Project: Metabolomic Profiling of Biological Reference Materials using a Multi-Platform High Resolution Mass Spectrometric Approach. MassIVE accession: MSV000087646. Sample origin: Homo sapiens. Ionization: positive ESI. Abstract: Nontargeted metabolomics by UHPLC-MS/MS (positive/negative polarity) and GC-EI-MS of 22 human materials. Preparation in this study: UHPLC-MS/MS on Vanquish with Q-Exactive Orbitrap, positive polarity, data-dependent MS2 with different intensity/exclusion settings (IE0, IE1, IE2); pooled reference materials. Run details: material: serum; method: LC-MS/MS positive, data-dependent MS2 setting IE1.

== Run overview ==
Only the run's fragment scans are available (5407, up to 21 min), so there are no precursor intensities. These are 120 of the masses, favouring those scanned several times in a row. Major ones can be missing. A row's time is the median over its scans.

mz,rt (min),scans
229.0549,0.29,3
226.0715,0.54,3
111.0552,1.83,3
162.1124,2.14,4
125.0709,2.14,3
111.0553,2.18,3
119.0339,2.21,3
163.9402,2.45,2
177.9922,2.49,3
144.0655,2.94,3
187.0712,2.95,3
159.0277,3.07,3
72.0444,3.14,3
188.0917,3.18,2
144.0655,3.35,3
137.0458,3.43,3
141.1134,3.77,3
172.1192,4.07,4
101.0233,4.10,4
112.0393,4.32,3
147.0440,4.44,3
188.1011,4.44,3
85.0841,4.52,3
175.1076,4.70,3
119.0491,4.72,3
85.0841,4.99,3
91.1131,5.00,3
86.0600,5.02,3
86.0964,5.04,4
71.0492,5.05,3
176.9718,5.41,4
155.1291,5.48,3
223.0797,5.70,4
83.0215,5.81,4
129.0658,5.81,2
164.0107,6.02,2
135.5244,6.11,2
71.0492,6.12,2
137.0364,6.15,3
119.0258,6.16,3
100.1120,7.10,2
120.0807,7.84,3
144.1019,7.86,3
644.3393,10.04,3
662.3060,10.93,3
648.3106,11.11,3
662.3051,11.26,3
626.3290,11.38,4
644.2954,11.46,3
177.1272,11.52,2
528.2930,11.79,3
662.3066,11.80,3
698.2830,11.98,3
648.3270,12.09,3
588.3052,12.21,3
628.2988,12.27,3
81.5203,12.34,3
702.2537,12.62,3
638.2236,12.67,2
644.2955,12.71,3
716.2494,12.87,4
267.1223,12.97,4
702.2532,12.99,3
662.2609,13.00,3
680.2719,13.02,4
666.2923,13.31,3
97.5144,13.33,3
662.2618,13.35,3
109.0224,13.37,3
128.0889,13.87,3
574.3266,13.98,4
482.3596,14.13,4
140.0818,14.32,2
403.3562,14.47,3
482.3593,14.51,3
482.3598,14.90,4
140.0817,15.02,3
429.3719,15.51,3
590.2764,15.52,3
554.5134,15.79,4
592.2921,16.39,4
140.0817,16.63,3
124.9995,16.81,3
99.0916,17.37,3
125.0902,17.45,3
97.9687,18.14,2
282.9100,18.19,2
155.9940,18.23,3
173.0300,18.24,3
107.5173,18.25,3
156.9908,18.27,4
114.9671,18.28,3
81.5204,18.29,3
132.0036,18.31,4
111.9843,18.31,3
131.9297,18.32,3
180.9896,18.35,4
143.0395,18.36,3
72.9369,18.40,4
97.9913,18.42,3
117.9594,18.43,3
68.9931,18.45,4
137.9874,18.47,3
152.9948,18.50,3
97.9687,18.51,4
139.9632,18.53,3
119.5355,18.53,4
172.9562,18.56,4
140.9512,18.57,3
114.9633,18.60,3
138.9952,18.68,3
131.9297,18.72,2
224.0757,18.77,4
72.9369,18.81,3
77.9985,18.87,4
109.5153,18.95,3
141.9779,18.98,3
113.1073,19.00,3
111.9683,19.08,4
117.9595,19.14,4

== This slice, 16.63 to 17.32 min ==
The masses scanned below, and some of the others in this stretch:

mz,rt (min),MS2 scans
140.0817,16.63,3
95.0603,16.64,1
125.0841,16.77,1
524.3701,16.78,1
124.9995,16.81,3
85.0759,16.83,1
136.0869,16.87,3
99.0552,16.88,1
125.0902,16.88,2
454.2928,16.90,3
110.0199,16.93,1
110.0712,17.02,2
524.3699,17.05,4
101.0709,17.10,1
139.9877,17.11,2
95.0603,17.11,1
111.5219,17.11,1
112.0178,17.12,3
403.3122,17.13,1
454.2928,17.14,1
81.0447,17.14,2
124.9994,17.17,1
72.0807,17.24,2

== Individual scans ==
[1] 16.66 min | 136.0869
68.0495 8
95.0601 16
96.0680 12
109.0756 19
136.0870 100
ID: Ion formula C7H10N3+; adduct and structure open. (p = 1.00).
Fragment ions:
  68.0495 = C4H6N+ (loss of C3H4N2)
  95.0601 = C5H7N2+ (loss of C2H3N)
  109.0756 = C6H9N2+ (loss of HCN)
  136.0870 = C7H10N3+ precursor

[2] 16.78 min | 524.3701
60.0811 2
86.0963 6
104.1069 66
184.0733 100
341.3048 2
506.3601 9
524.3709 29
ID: LPC 18:0, C26H54NO7P, [M+H]+; lysophosphatidylcholine by its class-specific fragments.
Fragment ions:
  86.0963 = C5H12N+
  104.1069 = C5H14NO+
  184.0733 = C5H15NO4P+
  506.3601 = C26H53NO6P+ (loss of H2O)
  524.3709 = C26H55NO7P+ precursor

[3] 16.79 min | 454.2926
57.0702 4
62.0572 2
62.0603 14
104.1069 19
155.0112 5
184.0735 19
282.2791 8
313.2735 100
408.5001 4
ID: Ion formula C21H45NO7P+; adduct and structure open. (p = 1.00). Likely class: Glycerophospholipids.
Fragment ions:
  57.0702 = C4H9+
  62.0603 = C2H8NO+
  104.1069 = C5H14NO+
  155.0112 = C3H8O5P+
  184.0735 = C5H15NO4P+
  282.2791 = C18H36NO+
  313.2735 = C19H37O3+

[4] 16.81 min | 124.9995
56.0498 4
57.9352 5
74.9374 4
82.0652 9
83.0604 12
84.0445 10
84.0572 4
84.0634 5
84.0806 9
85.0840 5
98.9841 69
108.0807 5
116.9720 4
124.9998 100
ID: Reads as inorganic or metal-containing ion. This scan alone may not settle the call. (p = 0.78)

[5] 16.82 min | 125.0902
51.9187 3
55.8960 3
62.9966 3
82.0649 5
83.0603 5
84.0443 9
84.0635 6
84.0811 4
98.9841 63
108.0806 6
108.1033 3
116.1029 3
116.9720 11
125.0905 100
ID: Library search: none. Formula: undetermined.

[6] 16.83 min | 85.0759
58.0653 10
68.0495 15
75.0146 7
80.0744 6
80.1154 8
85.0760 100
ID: C4H9N2+; most likely C4H8N2 as [M+H]+. No structure assigned. (p = 0.93).
Possible structures for C4H8N2 [M+H]+ (probability):
  2-amino-2-methylpropanenitrile, CC(C)(N)C#N: 0.05
  2-methylprop-2-enimidamide, C=C(C)C(=N)N: 0.04
  2-methyl-4,5-dihydro-1H-imidazole, CC1=NCCN1: 0.04
  none of these: 0.87
Fragment ions:
  58.0653 = C3H8N+ (loss of HCN)
  68.0495 = C4H6N+ (loss of NH3)
  85.0760 = C4H9N2+ precursor

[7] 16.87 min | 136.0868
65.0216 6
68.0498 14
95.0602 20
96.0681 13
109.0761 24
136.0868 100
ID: Ion formula C7H10N3+; adduct and structure open. (p = 1.00).
Fragment ions:
  68.0498 = C4H6N+ (loss of C3H4N2)
  95.0602 = C5H7N2+ (loss of C2H3N)
  109.0761 = C6H9N2+ (loss of HCN)
  136.0868 = C7H10N3+ precursor

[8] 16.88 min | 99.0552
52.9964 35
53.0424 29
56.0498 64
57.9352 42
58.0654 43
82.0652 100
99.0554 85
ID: Best ion formula, uncertain: C4H7N2O+. This scan alone may not settle the call.

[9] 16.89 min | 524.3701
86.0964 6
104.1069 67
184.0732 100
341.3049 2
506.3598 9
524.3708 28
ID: Level 3: LPC 18:0 | C26H54NO7P | [M+H]+.
Fragment ions:
  86.0964 = C5H12N+
  104.1069 = C5H14NO+
  184.0732 = C5H15NO4P+
  506.3598 = C26H53NO6P+ (loss of H2O)
  524.3708 = C26H55NO7P+ precursor

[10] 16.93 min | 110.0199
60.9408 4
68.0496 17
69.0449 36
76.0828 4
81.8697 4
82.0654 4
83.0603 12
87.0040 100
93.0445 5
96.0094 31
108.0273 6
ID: Reads as inorganic or metal-containing ion. This scan alone may not settle the call. (p = 0.90)

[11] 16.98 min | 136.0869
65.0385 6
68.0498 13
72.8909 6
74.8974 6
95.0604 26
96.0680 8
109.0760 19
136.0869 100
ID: Ion formula C7H10N3+; adduct and structure open. (p = 1.00).
Fragment ions:
  65.0385 = C5H5+ (loss of C2H5N3)
  68.0498 = C4H6N+ (loss of C3H4N2)
  95.0604 = C5H7N2+ (loss of C2H3N)
  109.0760 = C6H9N2+ (loss of HCN)
  136.0869 = C7H10N3+ precursor

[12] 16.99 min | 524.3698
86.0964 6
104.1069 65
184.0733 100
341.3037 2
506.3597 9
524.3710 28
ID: Fragments are those of a lysophosphatidylcholine. Mass fits LPC 18:0, C26H54NO7P, as [M+H]+. The spectrum gives chain length, not branching or attachment site.
Fragment ions:
  86.0964 = C5H12N+
  104.1069 = C5H14NO+
  184.0733 = C5H15NO4P+
  506.3597 = C26H53NO6P+ (loss of H2O)
  524.3710 = C26H55NO7P+ precursor

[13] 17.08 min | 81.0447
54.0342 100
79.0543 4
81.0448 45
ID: C4H5N2+; most likely C4H4N2 as [M+H]+. No structure assigned. (p = 0.96).
Fragment ions:
  54.0342 = C3H4N+ (loss of HCN)
  81.0448 = C4H5N2+ precursor

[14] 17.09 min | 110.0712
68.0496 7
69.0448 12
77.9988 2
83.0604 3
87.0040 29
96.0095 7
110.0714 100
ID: Best ion formula, uncertain: C5H8N3+.

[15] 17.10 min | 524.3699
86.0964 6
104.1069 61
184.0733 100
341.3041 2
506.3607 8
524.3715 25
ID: [M+H]+ of LPC 18:0, C26H54NO7P (rule-based lipid annotation).
Fragment ions:
  86.0964 = C5H12N+
  104.1069 = C5H14NO+
  184.0733 = C5H15NO4P+
  506.3607 = C26H53NO6P+ (loss of H2O)
  524.3715 = C26H55NO7P+ precursor

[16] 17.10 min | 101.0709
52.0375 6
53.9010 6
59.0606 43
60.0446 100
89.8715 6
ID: Ion formula C4H9N2O+; adduct and structure open. (p = 0.99).
Fragment ions:
  59.0606 = C2H7N2+ (loss of C2H2O)
  60.0446 = C2H6NO+ (loss of C2H3N)

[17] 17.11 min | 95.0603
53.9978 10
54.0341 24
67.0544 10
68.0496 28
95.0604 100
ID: Ion formula C5H7N2+; adduct and structure open. (p = 1.00).
Fragment ions:
  54.0341 = C3H4N+ (loss of C2H3N)
  68.0496 = C4H6N+ (loss of HCN)
  95.0604 = C5H7N2+ precursor

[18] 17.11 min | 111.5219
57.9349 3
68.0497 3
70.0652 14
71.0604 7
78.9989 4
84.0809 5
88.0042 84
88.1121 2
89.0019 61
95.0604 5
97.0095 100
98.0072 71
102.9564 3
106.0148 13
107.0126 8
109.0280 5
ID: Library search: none. Formula: undetermined.

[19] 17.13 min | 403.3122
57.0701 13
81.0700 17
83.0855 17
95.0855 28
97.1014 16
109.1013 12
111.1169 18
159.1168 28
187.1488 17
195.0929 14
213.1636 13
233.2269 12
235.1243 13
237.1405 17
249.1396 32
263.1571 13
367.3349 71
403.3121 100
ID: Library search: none. Formula candidates: C27H44Cl+, score 0.16. Mass differences fit HCl to 367.3349. By mass alone: 159.1168 C12H15+, 111.1169 C8H15+, 109.1013 C8H13+, 97.1014 C7H13+, 95.0855 C7H11+, 83.0855 C6H11+, 81.0700 C6H9+, 57.0701 C4H9+.

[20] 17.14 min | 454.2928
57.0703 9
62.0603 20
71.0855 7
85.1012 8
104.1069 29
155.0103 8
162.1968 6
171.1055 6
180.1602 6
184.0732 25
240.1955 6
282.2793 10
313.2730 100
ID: Ion formula C21H45NO7P+; adduct and structure open. (p = 1.00). Likely class: Glycerophospholipids.
Fragment ions:
  57.0703 = C4H9+
  62.0603 = C2H8NO+
  71.0855 = C5H11+
  85.1012 = C6H13+
  104.1069 = C5H14NO+
  155.0103 = C3H8O5P+
  184.0732 = C5H15NO4P+
  240.1955 = C14H26NO2+
  282.2793 = C18H36NO+
  313.2730 = C19H37O3+

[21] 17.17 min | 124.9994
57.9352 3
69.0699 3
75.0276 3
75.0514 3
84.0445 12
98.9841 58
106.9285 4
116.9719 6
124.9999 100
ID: Reads as inorganic or metal-containing ion. (p = 0.80)

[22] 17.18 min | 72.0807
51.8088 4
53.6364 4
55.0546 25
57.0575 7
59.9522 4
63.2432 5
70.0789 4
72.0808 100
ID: Ion formula C4H10N+; adduct and structure open.

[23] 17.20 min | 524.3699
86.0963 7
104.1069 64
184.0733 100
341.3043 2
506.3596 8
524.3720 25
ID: lysophosphatidylcholine; LPC 18:0; C26H54NO7P; [M+H]+.
Fragment ions:
  86.0963 = C5H12N+
  104.1069 = C5H14NO+
  184.0733 = C5H15NO4P+
  506.3596 = C26H53NO6P+ (loss of H2O)
  524.3720 = C26H55NO7P+ precursor

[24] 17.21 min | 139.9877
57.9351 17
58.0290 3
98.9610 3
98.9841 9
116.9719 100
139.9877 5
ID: Reads as inorganic or metal-containing ion. This scan alone may not settle the call. (p = 0.78)

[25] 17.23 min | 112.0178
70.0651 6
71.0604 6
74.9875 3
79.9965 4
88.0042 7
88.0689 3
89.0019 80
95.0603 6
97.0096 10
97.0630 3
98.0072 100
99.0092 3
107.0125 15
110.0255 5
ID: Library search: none. Formula: undetermined.

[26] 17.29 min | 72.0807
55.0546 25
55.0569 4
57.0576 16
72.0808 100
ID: C4H10N+; most likely C4H9N as [M+H]+. No structure assigned. (p = 0.86).
Fragment ions:
  55.0546 = C4H7+ (loss of NH3)
  72.0808 = C4H10N+ precursor

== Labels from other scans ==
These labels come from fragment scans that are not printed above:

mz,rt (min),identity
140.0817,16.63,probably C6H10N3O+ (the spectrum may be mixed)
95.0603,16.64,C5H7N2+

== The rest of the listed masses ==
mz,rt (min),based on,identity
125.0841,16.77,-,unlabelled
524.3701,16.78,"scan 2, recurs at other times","LPC 18:0, C26H54NO7P [M+H]+ (perhaps background, or a peak's tail)"
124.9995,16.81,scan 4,probably an inorganic or metal-containing ion
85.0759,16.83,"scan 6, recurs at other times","probably C4H8N2 [M+H]+ (perhaps background, or a peak's tail)"
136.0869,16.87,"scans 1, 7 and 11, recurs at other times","C7H10N3+ (perhaps background, or a peak's tail)"
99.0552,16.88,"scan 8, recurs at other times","tentatively C4H7N2O+ (perhaps background, or a peak's tail)"
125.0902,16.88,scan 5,unlabelled
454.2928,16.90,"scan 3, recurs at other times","C21H45NO7P+ (perhaps background, or a peak's tail)"
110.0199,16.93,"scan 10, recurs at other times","probably an inorganic or metal-containing ion (perhaps background, or a peak's tail)"
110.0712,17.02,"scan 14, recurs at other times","tentatively C5H8N3+ (perhaps background, or a peak's tail)"
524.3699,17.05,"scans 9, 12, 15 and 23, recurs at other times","LPC 18:0, C26H54NO7P [M+H]+ (perhaps background, or a peak's tail)"
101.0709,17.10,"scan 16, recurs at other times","C4H9N2O+ (perhaps background, or a peak's tail)"
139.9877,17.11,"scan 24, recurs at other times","probably an inorganic or metal-containing ion (perhaps background, or a peak's tail)"
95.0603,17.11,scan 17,C5H7N2+
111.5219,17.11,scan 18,unlabelled
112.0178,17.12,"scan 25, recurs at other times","unlabelled (perhaps background, or a peak's tail)"
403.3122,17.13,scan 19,unlabelled
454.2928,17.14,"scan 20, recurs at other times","C21H45NO7P+ (perhaps background, or a peak's tail)"
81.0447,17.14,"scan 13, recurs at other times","probably C4H4N2 [M+H]+ (perhaps background, or a peak's tail)"
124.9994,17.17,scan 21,probably an inorganic or metal-containing ion
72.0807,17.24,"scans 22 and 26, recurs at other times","probably C4H9N [M+H]+ (perhaps background, or a peak's tail)"